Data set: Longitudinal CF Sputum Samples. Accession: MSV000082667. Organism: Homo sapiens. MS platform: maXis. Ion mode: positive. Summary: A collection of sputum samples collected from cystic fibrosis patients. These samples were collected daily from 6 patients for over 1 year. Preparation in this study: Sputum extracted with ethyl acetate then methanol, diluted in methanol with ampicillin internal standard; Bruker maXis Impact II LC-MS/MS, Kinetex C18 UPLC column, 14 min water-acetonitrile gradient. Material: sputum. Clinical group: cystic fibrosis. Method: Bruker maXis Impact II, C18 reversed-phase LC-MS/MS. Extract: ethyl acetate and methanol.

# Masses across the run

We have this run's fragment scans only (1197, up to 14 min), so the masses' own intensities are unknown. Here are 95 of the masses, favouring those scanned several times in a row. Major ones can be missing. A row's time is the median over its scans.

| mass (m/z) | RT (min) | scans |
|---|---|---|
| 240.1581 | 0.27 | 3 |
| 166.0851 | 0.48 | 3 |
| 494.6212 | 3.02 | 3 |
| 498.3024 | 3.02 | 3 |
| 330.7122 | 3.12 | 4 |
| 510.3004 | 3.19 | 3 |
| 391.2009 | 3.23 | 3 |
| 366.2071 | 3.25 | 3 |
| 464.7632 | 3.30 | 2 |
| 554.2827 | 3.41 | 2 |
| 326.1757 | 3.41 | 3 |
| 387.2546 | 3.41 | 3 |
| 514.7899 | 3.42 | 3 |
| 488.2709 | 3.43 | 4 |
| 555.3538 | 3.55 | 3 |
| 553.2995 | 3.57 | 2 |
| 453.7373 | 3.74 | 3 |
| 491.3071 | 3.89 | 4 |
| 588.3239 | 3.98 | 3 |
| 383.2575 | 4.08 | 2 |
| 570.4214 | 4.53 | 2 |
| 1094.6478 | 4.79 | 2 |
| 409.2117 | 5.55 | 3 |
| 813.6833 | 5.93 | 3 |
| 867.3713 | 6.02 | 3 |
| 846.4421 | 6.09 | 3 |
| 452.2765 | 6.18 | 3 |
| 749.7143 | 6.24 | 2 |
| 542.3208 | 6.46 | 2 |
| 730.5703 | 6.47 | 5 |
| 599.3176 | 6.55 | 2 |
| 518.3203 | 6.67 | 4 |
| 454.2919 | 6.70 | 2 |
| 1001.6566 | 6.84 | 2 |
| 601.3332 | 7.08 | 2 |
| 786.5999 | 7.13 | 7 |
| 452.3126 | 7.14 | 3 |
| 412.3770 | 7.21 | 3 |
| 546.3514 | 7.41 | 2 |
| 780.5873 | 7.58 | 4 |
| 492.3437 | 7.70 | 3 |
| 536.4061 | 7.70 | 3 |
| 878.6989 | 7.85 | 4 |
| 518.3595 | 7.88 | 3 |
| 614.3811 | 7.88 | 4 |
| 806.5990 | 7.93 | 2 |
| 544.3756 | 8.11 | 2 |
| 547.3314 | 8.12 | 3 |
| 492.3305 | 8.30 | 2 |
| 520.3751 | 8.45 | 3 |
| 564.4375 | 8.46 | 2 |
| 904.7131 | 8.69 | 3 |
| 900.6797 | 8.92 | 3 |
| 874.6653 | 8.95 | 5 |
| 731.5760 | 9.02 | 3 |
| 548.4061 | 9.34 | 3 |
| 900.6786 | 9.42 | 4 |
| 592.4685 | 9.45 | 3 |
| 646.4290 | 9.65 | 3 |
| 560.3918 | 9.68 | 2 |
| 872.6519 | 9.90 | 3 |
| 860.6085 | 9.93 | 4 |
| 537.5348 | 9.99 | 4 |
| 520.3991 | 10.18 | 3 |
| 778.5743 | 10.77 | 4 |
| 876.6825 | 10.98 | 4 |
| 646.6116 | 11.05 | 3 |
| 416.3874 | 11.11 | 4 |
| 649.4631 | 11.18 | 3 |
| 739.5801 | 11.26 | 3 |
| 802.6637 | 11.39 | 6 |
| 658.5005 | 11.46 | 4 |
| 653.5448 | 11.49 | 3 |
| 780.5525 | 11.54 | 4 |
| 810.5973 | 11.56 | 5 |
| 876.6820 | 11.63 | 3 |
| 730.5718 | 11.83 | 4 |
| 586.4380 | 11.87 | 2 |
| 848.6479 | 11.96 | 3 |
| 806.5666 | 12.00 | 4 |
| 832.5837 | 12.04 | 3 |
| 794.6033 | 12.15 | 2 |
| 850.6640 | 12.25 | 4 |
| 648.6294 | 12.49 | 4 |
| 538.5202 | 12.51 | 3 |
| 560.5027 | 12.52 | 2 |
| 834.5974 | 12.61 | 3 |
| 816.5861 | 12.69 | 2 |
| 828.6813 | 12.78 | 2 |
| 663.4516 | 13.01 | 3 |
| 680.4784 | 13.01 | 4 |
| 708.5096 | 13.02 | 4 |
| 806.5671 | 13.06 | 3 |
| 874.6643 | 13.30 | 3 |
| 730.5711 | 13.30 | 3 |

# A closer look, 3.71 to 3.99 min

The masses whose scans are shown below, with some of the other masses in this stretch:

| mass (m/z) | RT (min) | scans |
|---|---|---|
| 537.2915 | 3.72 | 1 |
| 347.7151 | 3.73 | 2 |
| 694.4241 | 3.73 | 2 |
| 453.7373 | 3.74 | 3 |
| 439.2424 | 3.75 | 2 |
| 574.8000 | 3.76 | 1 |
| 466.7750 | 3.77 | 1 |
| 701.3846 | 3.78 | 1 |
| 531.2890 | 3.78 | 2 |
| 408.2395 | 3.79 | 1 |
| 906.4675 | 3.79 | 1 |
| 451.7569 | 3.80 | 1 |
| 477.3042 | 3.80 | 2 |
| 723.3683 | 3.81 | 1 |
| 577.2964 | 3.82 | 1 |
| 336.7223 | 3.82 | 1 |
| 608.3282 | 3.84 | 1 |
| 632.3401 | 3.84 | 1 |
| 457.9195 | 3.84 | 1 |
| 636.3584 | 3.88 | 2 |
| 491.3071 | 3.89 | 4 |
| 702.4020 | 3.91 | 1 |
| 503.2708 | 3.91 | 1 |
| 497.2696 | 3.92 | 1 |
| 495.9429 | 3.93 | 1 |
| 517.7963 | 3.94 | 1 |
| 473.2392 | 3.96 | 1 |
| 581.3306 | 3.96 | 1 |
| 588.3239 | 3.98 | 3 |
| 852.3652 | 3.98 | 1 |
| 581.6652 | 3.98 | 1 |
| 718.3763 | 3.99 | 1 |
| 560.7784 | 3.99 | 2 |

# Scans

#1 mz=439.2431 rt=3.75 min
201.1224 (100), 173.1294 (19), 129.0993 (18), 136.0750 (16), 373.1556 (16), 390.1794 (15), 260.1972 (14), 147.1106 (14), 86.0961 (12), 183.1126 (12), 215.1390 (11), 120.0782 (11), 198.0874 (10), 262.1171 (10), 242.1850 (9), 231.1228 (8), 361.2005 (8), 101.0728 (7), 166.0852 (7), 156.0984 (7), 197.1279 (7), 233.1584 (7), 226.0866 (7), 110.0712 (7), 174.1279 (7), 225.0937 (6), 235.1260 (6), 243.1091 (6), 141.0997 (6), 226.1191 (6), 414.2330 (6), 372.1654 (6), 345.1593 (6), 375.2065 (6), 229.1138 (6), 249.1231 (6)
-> Ion formula probably C22H35N2O7+. This scan alone may not settle the call. (p = 0.80).
Fragment ions: 361.2005 C21H29O5+ (loss of CH6N2O2); 260.1972 C17H26NO+; 235.1260 C9H19N2O5+; 225.0937 C8H17O7+; 201.1224 C9H17N2O3+; 198.0874 C10H14O4+•; 197.1279 C10H17N2O2+; 166.0852 C9H12NO2+; 147.1106 C6H15N2O2+; 136.0750 C8H10NO+; 86.0961 C5H12N+

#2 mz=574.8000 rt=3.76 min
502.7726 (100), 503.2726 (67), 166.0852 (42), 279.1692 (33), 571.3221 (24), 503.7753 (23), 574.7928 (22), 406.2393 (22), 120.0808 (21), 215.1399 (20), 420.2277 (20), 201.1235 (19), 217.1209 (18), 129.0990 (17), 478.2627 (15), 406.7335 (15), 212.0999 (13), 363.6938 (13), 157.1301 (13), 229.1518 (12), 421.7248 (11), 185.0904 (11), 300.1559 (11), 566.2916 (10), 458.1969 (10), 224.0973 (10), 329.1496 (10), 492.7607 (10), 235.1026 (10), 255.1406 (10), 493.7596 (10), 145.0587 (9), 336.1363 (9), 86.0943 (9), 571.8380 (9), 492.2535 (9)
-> Small ions: 145.0587 C5H9N2O3+, 120.0808 C8H10N+. Often a marker: 120.0808 (phenylalanine immonium); isomers are possible.

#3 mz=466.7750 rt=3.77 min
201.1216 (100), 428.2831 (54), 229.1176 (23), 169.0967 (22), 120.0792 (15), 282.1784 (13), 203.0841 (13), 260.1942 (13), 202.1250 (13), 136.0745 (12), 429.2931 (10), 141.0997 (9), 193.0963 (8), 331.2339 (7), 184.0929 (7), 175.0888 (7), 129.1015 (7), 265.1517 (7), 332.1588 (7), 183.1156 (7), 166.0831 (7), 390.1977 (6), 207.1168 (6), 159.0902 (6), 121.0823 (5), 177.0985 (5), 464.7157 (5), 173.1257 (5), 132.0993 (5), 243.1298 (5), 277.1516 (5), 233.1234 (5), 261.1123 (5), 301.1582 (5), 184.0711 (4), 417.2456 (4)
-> Small ions: 159.0902 C10H11N2+, 120.0792 C8H10N+. Often a marker: 120.0792 (phenylalanine immonium); isomers are possible.

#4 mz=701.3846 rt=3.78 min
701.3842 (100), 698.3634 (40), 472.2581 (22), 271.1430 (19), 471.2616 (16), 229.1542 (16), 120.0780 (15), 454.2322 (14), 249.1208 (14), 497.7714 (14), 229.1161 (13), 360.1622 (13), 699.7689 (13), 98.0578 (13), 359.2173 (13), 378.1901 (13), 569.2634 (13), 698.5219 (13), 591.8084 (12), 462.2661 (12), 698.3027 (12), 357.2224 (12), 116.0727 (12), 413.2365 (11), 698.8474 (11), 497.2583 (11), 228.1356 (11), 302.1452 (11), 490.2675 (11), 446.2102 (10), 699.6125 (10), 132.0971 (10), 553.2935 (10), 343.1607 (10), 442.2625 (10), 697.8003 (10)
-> Tentative formulas, best first: C38H52F3N4O5+ 0.23.

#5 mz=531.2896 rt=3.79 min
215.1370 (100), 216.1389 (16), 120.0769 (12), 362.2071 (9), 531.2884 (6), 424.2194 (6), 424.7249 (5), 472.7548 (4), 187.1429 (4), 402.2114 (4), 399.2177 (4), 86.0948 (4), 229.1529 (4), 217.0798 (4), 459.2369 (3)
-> Tentative formulas, best first: C25H43N2O10+ 0.09.

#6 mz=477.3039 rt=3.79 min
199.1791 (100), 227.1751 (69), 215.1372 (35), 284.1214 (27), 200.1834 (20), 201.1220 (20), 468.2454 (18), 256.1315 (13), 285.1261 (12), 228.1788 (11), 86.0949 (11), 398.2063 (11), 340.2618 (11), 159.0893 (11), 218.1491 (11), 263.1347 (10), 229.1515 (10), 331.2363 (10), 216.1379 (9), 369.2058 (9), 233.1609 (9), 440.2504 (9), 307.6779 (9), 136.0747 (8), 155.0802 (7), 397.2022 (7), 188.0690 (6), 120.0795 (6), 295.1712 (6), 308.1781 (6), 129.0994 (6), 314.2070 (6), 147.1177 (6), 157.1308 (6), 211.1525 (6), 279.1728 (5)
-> Small ions: 120.0795 C8H10N+, 86.0949 C5H12N+.

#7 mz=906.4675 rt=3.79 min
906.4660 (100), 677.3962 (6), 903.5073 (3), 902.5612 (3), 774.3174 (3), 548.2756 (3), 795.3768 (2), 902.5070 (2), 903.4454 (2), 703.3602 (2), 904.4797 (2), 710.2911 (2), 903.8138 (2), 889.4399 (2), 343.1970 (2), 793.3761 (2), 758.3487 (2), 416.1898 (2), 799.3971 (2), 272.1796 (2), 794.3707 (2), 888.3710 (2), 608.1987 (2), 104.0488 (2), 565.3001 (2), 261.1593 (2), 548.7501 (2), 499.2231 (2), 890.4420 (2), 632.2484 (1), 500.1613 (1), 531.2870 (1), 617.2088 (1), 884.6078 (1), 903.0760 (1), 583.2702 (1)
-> Precursor loses NH3 to 889.4399. Small ions: 104.0488 C7H6N+.

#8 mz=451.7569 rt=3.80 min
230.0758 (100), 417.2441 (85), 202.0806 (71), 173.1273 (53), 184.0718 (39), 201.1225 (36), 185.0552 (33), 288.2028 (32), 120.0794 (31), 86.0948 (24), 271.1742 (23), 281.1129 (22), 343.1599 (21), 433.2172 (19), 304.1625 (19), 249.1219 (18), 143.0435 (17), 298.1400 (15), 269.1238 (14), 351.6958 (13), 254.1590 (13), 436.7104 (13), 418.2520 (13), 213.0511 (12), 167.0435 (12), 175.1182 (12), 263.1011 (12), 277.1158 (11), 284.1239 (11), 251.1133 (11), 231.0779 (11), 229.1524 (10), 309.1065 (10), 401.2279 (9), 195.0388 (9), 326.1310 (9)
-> Small ions: 143.0435 C5H7N2O3+, 120.0794 C8H10N+, 86.0948 C5H12N+. Often a marker: 120.0794 (phenylalanine immonium); isomers are possible.

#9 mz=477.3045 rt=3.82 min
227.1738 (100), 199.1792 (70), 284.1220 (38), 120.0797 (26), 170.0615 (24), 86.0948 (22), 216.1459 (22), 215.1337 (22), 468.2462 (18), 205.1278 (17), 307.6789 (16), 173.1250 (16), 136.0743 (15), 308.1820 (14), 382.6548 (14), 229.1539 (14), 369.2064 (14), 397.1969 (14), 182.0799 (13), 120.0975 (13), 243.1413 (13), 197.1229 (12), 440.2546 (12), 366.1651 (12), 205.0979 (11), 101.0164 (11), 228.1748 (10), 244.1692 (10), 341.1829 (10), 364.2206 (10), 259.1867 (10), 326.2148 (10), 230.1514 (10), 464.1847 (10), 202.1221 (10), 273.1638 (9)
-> Small ions: 120.0797 C8H10N+, 86.0948 C5H12N+. Often a marker: 120.0797 (phenylalanine immonium), 86.0948 (leucine or isoleucine immonium); isomers are possible.

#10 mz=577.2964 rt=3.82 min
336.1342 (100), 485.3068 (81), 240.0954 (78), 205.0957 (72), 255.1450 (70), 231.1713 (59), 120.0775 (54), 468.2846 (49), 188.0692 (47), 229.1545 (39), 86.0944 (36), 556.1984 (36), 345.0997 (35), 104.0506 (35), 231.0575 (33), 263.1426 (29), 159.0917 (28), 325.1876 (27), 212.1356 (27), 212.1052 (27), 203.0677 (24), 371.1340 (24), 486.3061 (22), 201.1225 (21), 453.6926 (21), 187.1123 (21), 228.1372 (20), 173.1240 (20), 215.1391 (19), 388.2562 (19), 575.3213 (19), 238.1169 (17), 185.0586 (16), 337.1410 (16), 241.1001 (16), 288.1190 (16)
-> Ion formula probably C27H41N6O8+. This ion alone may not settle the call. (p = 0.58).
Fragment ions: 486.3061 C26H40N5O4+ (loss of CHNO4); 388.2562 C22H34N3O3+; 345.0997 C12H17N4O8+; 337.1410 C21H21O4+; 325.1876 C20H25N2O2+; 240.0954 C10H14N3O4+; 238.1169 C11H16N3O3+; 231.0575 C6H9N5O5+•; 229.1545 C14H19N3+•; 228.1372 C15H18NO+; 215.1391 C13H17N3+•; 212.1356 C8H16N6O+•; 212.1052 C14H14NO+; 205.0957 C11H13N2O2+; 203.0677 C12H11O3+; 201.1225 C9H17N2O3+; 188.0692 C11H10NO2+; 185.0586 C12H9O2+

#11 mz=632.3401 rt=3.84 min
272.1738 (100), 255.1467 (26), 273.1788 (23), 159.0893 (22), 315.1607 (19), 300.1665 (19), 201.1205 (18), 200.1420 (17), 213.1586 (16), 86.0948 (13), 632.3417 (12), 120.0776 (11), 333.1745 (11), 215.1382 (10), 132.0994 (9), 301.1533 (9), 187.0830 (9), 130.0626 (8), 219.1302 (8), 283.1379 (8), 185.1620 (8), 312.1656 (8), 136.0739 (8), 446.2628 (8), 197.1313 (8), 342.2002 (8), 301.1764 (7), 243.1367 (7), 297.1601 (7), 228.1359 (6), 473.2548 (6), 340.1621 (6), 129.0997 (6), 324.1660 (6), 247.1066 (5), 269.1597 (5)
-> Ion formula probably C30H46N7O8+. (p = 0.72).
Fragment ions: 632.3417 C30H46N7O8+ (precursor); 473.2548 C21H37N4O8+; 340.1621 C19H22N3O3+; 333.1745 C13H25N4O6+; 315.1607 C8H23N6O7+; 301.1533 C17H21N2O3+; 297.1601 C23H21+; 272.1738 C16H22N3O+; 269.1597 C12H21N4O3+; 255.1467 C16H19N2O+; 247.1066 C13H15N2O3+; 243.1367 C16H19O2+; 228.1359 C15H18NO+; 215.1382 C10H19N2O3+; 213.1586 C11H21N2O2+; 200.1420 C14H18N+; 197.1313 C15H17+; 159.0893 C10H11N2+; 136.0739 C8H10NO+; 86.0948 C5H12N+

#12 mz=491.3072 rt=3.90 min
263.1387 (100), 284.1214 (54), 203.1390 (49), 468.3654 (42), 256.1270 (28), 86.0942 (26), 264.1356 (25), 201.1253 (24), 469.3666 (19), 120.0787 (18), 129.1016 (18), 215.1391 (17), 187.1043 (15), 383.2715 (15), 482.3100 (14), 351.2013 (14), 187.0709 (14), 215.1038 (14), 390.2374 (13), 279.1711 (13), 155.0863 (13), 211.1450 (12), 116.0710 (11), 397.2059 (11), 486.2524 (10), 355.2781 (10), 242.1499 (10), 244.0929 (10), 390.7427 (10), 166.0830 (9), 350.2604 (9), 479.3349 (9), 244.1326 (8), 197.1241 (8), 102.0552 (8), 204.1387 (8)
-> Small ions: 129.1016 C6H13N2O+, 102.0552 C4H8NO2+.

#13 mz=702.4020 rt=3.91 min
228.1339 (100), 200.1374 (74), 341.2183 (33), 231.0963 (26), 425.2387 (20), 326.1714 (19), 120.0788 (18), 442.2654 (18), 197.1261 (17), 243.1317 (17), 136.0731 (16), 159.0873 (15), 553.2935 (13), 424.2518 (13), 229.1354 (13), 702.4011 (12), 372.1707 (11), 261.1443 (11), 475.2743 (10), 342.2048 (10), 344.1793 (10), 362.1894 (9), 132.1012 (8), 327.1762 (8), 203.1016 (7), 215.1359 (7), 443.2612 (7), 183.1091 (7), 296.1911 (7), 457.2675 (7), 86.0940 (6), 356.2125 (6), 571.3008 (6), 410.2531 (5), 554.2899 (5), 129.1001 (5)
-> Likely formula C31H55N7O11 ([M+H]+, ion C31H56N7O11+). (p = 0.89). Likely class: Carboxylic acids and derivatives.
Fragment ions: 702.4011 C31H56N7O11+ (precursor); 571.3008 C25H43N6O9+; 443.2612 C23H39O8+; 442.2654 C20H36N5O6+; 425.2387 C20H33N4O6+; 410.2531 C22H36NO6+; 296.1911 C10H26N5O5+; 261.1443 C12H17N6O+; 200.1374 C9H18N3O2+; 197.1261 C10H17N2O2+; 159.0873 C5H11N4O2+; 136.0731 C6H8N4+•; 132.1012 C6H14NO2+; 120.0788 C8H10N+

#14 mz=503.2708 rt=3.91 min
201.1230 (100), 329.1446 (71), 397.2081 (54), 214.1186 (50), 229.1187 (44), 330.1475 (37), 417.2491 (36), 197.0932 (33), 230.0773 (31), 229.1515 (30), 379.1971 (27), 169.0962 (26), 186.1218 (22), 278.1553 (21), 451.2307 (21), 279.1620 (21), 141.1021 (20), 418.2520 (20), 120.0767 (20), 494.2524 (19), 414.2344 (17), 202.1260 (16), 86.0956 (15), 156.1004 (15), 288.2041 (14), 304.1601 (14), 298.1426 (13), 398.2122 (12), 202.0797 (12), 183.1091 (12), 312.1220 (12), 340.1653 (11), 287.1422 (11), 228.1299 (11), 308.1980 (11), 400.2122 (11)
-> Small ions: 141.1021 C7H13N2O+, 86.0956 C5H12N+. Often a marker: 86.0956 (leucine or isoleucine immonium); isomers are possible.

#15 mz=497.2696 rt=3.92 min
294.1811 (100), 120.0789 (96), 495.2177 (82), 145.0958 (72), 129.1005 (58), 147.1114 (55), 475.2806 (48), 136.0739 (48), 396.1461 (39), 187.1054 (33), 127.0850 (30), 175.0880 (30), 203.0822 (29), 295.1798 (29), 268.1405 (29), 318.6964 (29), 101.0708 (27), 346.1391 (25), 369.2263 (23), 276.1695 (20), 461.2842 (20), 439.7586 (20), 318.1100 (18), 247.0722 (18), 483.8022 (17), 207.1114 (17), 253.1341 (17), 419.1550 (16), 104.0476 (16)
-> Small ions: 147.1114 C6H15N2O2+, 145.0958 C6H13N2O2+, 101.0708 C4H9N2O+.

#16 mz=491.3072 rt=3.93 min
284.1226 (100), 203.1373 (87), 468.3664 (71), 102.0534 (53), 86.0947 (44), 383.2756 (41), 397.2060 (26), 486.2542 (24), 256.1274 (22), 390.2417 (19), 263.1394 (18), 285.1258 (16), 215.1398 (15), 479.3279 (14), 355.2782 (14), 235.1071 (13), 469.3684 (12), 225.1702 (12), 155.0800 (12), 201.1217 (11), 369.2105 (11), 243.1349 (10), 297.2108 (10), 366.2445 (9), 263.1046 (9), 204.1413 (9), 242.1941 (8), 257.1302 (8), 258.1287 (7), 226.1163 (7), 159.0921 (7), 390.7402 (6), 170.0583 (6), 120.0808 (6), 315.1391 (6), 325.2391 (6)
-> Small ions: 120.0808 C8H10N+, 102.0534 C4H8NO2+, 86.0947 C5H12N+. Often a marker: 86.0947 (leucine or isoleucine immonium); isomers are possible.

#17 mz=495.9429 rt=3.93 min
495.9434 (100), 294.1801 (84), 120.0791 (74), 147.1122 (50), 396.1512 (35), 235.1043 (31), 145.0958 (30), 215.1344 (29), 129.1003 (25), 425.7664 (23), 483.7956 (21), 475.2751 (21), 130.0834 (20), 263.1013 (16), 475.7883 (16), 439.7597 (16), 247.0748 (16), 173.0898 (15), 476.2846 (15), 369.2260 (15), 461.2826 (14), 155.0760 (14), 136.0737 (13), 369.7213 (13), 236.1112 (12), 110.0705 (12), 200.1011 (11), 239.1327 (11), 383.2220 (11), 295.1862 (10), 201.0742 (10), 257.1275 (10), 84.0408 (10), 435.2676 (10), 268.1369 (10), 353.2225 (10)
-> Small ions: 145.0958 C6H13N2O2+, 120.0791 C8H10N+. Often a marker: 120.0791 (phenylalanine immonium); isomers are possible.

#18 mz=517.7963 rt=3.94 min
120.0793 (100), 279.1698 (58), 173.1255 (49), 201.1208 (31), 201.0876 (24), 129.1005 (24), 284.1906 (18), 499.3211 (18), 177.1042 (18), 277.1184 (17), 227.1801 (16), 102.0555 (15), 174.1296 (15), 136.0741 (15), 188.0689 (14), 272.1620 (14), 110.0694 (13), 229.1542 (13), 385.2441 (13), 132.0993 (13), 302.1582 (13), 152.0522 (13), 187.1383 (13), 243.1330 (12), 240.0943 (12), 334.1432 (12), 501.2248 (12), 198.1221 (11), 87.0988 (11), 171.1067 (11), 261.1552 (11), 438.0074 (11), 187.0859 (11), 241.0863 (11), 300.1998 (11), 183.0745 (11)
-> Small ions: 120.0793 C8H10N+. Often a marker: 120.0793 (phenylalanine immonium); isomers are possible.

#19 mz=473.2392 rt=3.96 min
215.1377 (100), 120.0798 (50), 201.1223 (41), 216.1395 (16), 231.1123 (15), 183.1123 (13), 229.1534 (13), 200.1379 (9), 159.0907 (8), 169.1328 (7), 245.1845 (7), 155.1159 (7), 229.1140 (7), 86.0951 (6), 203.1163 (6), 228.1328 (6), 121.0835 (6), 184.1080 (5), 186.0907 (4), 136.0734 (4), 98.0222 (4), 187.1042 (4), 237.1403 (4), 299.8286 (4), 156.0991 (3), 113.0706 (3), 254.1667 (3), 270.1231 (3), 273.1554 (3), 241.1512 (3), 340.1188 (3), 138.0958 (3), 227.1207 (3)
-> Likely formula C24H32N4O6 ([M+H]+, ion C24H33N4O6+). (p = 0.89).
Fragment ions: 245.1845 C12H25N2O3+; 231.1123 C13H15N2O2+; 229.1534 C11H21N2O3+; 229.1140 C5H17N4O6+; 228.1328 C10H18N3O3+; 215.1377 C10H19N2O3+; 203.1163 C12H15N2O+; 201.1223 C9H17N2O3+; 200.1379 C9H18N3O2+; 186.0907 C12H12NO+; 183.1123 C9H15N2O2+; 169.1328 C9H17N2O+; 159.0907 C10H11N2+; 155.1159 C8H15N2O+; 120.0798 C8H10N+; 86.0951 C5H12N+
Ranked candidates: CC(C)C(NC(=O)C1CCCN1C(=O)C(Cc1ccccc1)NC(=O)C1CCC(=O)N1)C(=O)O as [M+H]+ (in silico): 17%; CC(C)C(NC(=O)C1CCCN1C(=O)C(Cc1ccccc1)NC(=O)C(N)CCC(=O)O)C(=O)O as [M+H-H2O]+ (in silico): 3%; other: 80%

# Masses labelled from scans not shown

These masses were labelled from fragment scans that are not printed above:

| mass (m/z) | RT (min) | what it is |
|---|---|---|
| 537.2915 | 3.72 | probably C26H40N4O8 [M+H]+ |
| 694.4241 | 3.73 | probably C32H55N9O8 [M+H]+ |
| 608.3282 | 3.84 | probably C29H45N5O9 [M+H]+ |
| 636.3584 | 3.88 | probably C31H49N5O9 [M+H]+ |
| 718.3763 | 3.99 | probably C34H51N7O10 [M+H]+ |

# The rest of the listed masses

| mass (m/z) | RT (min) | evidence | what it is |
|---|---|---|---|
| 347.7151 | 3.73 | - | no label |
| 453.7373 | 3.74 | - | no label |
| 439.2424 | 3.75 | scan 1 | tentatively C22H35N2O7+ |
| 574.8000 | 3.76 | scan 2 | no label |
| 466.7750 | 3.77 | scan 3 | no label |
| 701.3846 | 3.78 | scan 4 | no label |
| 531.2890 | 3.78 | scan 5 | no label |
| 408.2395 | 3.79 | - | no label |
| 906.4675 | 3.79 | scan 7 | no label |
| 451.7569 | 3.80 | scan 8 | no label |
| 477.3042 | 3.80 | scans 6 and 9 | no label |
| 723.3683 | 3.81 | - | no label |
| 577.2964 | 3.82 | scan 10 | tentatively C27H41N6O8+ |
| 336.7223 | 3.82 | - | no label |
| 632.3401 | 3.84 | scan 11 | tentatively C30H46N7O8+ |
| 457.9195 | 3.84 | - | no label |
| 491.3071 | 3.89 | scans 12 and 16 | no label |
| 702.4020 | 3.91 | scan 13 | probably C31H55N7O11 [M+H]+ |
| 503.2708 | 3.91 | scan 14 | no label |
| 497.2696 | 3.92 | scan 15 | no label |
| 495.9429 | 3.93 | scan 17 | no label |
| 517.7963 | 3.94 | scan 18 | no label |
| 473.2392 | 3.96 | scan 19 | probably C24H32N4O6 [M+H]+ |
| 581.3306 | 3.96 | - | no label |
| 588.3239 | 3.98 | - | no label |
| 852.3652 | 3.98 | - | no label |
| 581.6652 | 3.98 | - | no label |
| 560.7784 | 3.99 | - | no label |